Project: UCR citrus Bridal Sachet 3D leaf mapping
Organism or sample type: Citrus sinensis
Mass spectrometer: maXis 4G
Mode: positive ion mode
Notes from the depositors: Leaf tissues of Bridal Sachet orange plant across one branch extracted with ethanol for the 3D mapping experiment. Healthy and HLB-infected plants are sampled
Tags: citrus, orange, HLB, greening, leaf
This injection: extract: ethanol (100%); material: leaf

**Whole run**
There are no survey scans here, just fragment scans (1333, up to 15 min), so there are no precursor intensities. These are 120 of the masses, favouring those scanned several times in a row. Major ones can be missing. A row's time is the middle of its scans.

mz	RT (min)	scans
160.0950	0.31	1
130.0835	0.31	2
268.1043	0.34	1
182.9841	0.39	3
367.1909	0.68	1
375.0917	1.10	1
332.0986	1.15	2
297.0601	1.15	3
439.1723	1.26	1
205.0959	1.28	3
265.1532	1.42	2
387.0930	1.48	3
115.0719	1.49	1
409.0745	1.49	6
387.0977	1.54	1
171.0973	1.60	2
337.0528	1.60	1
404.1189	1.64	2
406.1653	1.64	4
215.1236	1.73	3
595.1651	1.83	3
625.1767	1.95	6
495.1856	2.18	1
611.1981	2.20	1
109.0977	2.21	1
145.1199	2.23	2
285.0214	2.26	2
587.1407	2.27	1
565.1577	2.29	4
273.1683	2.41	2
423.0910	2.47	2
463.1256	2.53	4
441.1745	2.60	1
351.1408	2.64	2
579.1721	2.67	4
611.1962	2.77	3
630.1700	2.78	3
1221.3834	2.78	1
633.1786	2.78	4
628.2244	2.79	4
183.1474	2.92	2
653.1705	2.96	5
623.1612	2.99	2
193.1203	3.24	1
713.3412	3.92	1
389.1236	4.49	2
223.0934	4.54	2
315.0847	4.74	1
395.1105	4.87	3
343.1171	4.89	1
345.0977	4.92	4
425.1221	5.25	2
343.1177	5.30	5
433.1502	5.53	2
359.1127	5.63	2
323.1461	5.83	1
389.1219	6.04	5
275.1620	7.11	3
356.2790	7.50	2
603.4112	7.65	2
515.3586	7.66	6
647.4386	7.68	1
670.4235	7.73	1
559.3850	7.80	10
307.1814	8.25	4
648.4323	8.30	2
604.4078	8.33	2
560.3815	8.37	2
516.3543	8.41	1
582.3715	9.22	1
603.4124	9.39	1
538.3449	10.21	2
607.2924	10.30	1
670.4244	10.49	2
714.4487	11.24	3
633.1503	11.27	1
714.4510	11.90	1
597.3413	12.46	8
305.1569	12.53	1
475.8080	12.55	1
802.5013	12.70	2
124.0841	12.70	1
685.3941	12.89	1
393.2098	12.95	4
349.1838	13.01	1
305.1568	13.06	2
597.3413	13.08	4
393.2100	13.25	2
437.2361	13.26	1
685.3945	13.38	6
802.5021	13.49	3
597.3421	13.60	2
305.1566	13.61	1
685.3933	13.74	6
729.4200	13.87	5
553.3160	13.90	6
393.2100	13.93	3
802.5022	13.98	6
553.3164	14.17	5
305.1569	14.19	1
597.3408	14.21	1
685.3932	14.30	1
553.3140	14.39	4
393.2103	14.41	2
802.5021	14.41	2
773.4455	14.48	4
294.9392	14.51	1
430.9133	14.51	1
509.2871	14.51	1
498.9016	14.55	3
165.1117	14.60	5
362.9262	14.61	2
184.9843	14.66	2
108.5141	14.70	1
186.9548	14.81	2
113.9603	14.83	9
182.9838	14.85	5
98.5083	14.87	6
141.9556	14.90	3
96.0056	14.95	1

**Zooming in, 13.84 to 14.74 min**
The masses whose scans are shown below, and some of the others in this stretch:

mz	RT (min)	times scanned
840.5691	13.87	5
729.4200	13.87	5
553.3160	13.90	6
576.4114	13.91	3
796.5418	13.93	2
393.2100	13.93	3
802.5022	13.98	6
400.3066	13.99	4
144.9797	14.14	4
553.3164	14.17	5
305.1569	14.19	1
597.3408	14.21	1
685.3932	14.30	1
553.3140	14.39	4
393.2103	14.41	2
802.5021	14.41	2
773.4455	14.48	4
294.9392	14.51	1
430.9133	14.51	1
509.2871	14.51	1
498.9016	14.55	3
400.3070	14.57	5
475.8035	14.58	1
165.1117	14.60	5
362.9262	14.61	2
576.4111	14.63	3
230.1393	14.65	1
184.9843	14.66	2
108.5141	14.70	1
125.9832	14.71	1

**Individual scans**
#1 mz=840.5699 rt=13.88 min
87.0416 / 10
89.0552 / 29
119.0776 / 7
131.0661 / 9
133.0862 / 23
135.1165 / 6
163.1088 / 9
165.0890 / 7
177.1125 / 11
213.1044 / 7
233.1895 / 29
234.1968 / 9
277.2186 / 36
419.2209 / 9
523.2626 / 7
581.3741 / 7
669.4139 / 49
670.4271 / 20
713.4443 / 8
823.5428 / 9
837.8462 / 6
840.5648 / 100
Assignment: The ion is C42H82NO15+. This scan alone may not settle the call.

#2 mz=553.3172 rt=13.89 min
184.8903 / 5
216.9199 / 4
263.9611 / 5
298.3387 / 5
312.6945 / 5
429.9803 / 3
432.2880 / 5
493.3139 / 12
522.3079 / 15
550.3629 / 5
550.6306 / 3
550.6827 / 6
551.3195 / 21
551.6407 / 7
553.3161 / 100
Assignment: Tentative composition C28H50KO8+. This ion alone may not settle the call.

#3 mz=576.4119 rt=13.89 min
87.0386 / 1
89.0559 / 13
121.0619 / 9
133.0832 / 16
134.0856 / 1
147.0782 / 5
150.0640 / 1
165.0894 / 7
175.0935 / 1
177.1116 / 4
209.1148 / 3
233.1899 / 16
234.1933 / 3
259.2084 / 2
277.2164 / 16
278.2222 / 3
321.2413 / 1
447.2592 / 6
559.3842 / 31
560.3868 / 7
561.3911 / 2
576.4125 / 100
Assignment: Likely Anapoe-X-114, CC(C)(C)CC(C)(C)c1ccc(OCCOCCOCCOCCOCCOCCOCCOCCO)cc1 (C30H54O9, [M+NH4]+). Confidence 0.74. Class: Benzene and substituted derivatives.
Chance of each structure for C30H54O9 [M+NH4]+: Anapoe-X-114, CC(C)(C)CC(C)(C)c1ccc(OCCOCCOCCOCCOCCOCCOCCOCCO)cc1 0.74 | CCCCCCCCc1ccc(OCCOCCOCCOCCOCCOCCOCCOCCO)cc1 0.04 | something else 0.22
Peaks: m/z 177.1116 C8H17O4+ | m/z 209.1148 C12H17O3+ | m/z 277.2164 C18H29O2+ | m/z 447.2592 C22H39O9+ | m/z 559.3842 C30H55O9+ loss of NH3 | m/z 576.4125 precursor

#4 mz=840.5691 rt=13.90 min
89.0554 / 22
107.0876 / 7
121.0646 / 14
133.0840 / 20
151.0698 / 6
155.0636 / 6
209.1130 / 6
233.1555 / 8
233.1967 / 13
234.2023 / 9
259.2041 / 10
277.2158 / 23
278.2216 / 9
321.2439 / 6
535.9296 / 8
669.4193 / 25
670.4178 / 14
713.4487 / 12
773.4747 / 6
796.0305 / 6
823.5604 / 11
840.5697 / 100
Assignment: The ion is C42H82NO15+. This scan alone may not settle the call.

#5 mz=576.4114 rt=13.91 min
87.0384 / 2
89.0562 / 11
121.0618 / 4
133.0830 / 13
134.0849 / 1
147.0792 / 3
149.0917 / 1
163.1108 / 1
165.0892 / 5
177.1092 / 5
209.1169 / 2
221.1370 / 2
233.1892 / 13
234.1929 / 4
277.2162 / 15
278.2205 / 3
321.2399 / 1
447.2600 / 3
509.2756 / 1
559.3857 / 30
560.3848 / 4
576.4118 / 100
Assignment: Likely Anapoe-X-114, CC(C)(C)CC(C)(C)c1ccc(OCCOCCOCCOCCOCCOCCOCCOCCO)cc1 (C30H54O9, [M+NH4]+). Confidence 0.74. Class: Benzene and substituted derivatives.
Chance of each structure for C30H54O9 [M+NH4]+: Anapoe-X-114, CC(C)(C)CC(C)(C)c1ccc(OCCOCCOCCOCCOCCOCCOCCOCCO)cc1 0.74 | CCCCCCCCc1ccc(OCCOCCOCCOCCOCCOCCOCCOCCO)cc1 0.04 | something else 0.22
Peaks: m/z 147.0792 C10H11O+ | m/z 209.1169 C12H17O3+ | m/z 221.1370 C10H21O5+ | m/z 277.2162 C18H29O2+ | m/z 447.2600 C22H39O9+ | m/z 559.3857 C30H55O9+ loss of NH3 | m/z 576.4118 precursor

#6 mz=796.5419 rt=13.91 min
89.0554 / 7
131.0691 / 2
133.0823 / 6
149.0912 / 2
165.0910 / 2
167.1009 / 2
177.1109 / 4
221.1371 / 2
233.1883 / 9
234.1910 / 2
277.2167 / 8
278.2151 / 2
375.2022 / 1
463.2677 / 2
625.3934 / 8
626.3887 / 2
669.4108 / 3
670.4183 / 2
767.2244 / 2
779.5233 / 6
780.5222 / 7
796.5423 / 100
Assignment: Tentative composition C40H78NO14+. This scan alone may not settle the call.

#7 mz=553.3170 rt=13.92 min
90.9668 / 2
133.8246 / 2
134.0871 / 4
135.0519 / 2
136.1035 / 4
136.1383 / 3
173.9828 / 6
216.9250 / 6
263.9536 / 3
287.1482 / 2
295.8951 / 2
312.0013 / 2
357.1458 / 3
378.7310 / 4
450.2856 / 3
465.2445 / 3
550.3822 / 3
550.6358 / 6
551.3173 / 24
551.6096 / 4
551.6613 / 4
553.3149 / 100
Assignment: Tentative composition C28H50KO8+. This ion alone may not settle the call.

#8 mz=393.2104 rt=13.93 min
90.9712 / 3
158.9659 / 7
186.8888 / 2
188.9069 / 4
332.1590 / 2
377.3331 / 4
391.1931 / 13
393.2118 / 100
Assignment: Tentative composition C16H34NaO9+. This ion alone may not settle the call.

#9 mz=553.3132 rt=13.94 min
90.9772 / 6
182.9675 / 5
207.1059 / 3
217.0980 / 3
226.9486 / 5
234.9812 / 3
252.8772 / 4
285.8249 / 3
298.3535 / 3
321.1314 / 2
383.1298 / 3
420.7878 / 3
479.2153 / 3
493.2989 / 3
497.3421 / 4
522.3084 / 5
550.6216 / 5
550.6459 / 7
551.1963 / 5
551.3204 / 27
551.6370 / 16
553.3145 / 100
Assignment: Tentative composition C28H50KO8+. This ion alone may not settle the call.

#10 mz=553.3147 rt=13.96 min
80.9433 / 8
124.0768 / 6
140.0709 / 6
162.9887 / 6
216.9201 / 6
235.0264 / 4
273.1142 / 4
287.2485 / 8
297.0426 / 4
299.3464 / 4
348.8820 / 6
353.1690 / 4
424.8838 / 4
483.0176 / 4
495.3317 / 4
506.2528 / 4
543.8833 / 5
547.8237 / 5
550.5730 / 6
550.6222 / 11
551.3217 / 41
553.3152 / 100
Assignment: Tentative composition C28H50KO8+. This ion alone may not settle the call.

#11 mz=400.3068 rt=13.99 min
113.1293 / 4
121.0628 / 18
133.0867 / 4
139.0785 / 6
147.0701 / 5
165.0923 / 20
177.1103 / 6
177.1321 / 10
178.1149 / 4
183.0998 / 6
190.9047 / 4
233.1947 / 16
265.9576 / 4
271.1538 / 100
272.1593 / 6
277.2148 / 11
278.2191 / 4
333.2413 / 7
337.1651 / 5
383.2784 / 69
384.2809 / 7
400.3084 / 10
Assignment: Tentatively Triton X-45(n=4), CC(C)(C)CC(C)(C)c1ccc(OCCOCCOCCOCCO)cc1 (C22H38O5, [M+NH4]+). Confidence 0.66. Class: Benzene and substituted derivatives.
Chance of each structure for C22H38O5 [M+NH4]+: Triton X-45(n=4), CC(C)(C)CC(C)(C)c1ccc(OCCOCCOCCOCCO)cc1 0.66 | CCCCCC(C)(C)c1ccc(OCCOCCOCCOCCO)cc1 0.03 | something else 0.31
Peaks: m/z 183.0998 C10H15O3+ | m/z 271.1538 C14H23O5+ | m/z 333.2413 C21H33O3+ | m/z 383.2784 C22H39O5+ loss of NH3 | m/z 400.3084 precursor

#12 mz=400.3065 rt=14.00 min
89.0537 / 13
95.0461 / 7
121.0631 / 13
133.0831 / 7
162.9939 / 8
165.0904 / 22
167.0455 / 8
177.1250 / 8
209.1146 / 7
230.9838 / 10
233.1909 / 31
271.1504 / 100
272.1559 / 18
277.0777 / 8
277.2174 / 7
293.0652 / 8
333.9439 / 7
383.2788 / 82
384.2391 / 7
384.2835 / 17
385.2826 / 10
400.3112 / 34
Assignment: The ion is C22H42NO5+. This scan alone may not settle the call. Confidence 0.96.
Peaks: m/z 209.1146 C12H17O3+ | m/z 271.1504 C14H23O5+ | m/z 383.2788 C22H39O5+ loss of NH3

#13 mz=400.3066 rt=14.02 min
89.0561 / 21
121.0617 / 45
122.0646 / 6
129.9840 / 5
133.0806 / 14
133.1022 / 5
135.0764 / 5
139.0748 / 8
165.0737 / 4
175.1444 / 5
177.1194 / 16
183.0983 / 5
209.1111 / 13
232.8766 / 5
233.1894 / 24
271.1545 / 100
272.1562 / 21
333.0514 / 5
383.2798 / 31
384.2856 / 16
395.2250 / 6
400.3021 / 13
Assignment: The ion is C22H42NO5+. This scan alone may not settle the call.

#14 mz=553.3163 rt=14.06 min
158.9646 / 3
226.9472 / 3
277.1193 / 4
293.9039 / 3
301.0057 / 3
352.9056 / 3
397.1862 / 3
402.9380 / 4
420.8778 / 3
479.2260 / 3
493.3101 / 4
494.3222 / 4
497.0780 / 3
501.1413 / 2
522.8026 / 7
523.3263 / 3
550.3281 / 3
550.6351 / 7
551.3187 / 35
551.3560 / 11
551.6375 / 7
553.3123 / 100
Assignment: Tentative composition C28H50KO8+. This ion alone may not settle the call.

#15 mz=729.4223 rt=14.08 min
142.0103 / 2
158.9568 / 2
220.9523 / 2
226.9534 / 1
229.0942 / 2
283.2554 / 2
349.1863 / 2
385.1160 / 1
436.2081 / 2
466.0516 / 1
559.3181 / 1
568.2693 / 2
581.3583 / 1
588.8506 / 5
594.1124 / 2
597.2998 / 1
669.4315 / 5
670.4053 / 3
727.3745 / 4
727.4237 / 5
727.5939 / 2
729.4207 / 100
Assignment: The ion is C36H66KO12+. This ion alone may not settle the call.

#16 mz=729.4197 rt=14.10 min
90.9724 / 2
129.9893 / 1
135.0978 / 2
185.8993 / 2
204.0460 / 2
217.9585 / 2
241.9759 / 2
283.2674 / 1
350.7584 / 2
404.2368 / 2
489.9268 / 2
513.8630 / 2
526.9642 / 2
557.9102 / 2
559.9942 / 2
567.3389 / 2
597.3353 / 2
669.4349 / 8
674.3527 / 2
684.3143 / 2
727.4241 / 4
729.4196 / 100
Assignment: The ion is C36H66KO12+. This ion alone may not settle the call.

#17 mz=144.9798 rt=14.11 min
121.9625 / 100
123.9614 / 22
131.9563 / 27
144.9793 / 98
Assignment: Likely inorganic or metal-containing ion. This scan alone may not settle the call. Confidence 0.71.

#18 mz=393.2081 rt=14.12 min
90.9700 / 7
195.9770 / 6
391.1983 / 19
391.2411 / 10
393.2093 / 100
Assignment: Tentative composition C16H34NaO9+. This ion alone may not settle the call.

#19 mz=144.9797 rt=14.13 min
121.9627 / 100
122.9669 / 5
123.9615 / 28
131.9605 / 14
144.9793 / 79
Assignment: Likely inorganic or metal-containing ion. This scan alone may not settle the call. Confidence 0.66.

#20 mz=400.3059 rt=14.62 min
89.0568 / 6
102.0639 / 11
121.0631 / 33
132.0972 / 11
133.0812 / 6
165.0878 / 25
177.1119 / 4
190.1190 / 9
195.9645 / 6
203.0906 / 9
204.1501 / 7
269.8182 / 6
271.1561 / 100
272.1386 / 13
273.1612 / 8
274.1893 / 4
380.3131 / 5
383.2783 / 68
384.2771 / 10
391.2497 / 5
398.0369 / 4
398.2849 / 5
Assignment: The ion is C22H42NO5+. This scan alone may not settle the call.

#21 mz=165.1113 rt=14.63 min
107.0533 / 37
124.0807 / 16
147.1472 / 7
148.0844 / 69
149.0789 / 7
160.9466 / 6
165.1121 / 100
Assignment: Tentative composition C6H14N4Na+. This scan alone may not settle the call. Confidence 0.69.
Peaks: m/z 148.0844 C6H11N3Na+ loss of NH3 | m/z 149.0789 C5H10N4Na+ loss of CH4 | m/z 165.1121 precursor

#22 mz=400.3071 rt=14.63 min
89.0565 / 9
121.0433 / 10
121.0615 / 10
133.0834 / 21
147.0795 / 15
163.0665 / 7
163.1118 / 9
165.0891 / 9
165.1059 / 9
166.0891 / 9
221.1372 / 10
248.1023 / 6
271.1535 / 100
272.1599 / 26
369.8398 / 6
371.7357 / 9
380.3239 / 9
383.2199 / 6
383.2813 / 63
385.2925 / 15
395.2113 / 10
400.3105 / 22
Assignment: Tentative composition C22H42NO5+. Confidence 0.86.
Peaks: m/z 147.0795 C10H11O+ | m/z 163.1118 C11H15O+ | m/z 271.1535 C14H23O5+ | m/z 383.2813 C22H39O5+ loss of NH3

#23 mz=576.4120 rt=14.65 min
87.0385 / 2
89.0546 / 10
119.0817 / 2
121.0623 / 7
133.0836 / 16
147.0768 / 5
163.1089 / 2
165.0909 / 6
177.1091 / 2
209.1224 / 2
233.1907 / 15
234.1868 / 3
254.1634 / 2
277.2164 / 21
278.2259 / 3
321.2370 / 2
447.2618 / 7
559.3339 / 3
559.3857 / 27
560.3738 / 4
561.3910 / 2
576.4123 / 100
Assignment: Likely Anapoe-X-114, CC(C)(C)CC(C)(C)c1ccc(OCCOCCOCCOCCOCCOCCOCCOCCO)cc1 (C30H54O9, [M+NH4]+). Confidence 0.70. Class: Benzene and substituted derivatives. This scan alone may not settle the call.
Chance of each structure for C30H54O9 [M+NH4]+: Anapoe-X-114, CC(C)(C)CC(C)(C)c1ccc(OCCOCCOCCOCCOCCOCCOCCOCCO)cc1 0.70 | CCCCCCCCc1ccc(OCCOCCOCCOCCOCCOCCOCCOCCO)cc1 0.03 | something else 0.27
Peaks: m/z 277.2164 C18H29O2+ | m/z 559.3857 C30H55O9+ loss of NH3 | m/z 560.3738 C29H54NO9+ loss of CH4 | m/z 576.4123 precursor

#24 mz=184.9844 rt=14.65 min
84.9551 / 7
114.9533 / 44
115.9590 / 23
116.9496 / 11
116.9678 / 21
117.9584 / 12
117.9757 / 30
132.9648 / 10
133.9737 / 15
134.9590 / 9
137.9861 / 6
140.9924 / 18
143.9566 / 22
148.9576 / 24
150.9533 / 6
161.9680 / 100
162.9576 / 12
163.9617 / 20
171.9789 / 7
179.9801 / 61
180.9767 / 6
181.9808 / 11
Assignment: Likely inorganic or metal-containing ion. This scan alone may not settle the call. Confidence 0.78.

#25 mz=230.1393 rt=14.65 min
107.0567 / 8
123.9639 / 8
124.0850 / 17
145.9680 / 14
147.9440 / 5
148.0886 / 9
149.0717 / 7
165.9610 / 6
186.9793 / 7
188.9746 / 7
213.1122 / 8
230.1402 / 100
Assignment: The ion is C12H16N5+. This scan alone may not settle the call.

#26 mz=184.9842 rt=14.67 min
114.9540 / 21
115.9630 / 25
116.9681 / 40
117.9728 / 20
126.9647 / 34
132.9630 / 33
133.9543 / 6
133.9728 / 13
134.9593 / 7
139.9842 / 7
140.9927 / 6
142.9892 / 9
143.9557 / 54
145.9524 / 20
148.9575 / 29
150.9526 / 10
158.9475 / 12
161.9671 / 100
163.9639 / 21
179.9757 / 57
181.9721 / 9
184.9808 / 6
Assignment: Likely inorganic or metal-containing ion. This scan alone may not settle the call. Confidence 0.68.

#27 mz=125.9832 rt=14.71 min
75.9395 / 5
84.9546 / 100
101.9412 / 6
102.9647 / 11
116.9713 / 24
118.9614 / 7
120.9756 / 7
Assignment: Probably not a sample metabolite as such: calcium adduct ion, CaC3H4NO2+. Confidence 0.89.

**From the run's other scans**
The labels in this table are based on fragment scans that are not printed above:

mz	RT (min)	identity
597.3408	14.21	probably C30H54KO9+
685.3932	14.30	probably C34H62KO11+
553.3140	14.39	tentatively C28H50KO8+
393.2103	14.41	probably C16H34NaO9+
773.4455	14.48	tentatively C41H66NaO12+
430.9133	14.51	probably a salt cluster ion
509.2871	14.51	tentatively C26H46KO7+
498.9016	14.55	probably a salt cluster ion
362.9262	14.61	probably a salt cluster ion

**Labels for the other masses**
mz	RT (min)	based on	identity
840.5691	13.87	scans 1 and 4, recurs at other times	probably C42H82NO15+ (perhaps background, or a peak's tail)
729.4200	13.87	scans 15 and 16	probably C36H66KO12+
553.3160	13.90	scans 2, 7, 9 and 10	tentatively C28H50KO8+
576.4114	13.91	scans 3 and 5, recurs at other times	likely Anapoe-X-114, C30H54O9 [M+NH4]+, usually a lab contaminant (perhaps background, or a peak's tail)
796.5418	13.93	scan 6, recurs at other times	tentatively C40H78NO14+ (perhaps background, or a peak's tail)
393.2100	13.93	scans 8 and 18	tentatively C16H34NaO9+
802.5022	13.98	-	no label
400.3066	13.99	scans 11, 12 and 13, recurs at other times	tentatively Triton X-45(n=4), C22H38O5 [M+NH4]+, usually a lab contaminant (perhaps background, or a peak's tail)
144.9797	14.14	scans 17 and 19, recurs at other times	probably an inorganic or metal-containing ion (perhaps background, or a peak's tail)
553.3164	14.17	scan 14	tentatively C28H50KO8+
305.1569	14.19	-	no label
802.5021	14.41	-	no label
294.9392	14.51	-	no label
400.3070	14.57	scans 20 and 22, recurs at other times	probably C22H42NO5+ (perhaps background, or a peak's tail)
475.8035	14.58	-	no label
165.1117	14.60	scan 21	tentatively C6H14N4Na+
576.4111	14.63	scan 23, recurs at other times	likely Anapoe-X-114, C30H54O9 [M+NH4]+, usually a lab contaminant (perhaps background, or a peak's tail)
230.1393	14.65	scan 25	probably C12H16N5+
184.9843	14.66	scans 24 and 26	probably an inorganic or metal-containing ion
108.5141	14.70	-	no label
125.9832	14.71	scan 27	probably a calcium adduct ion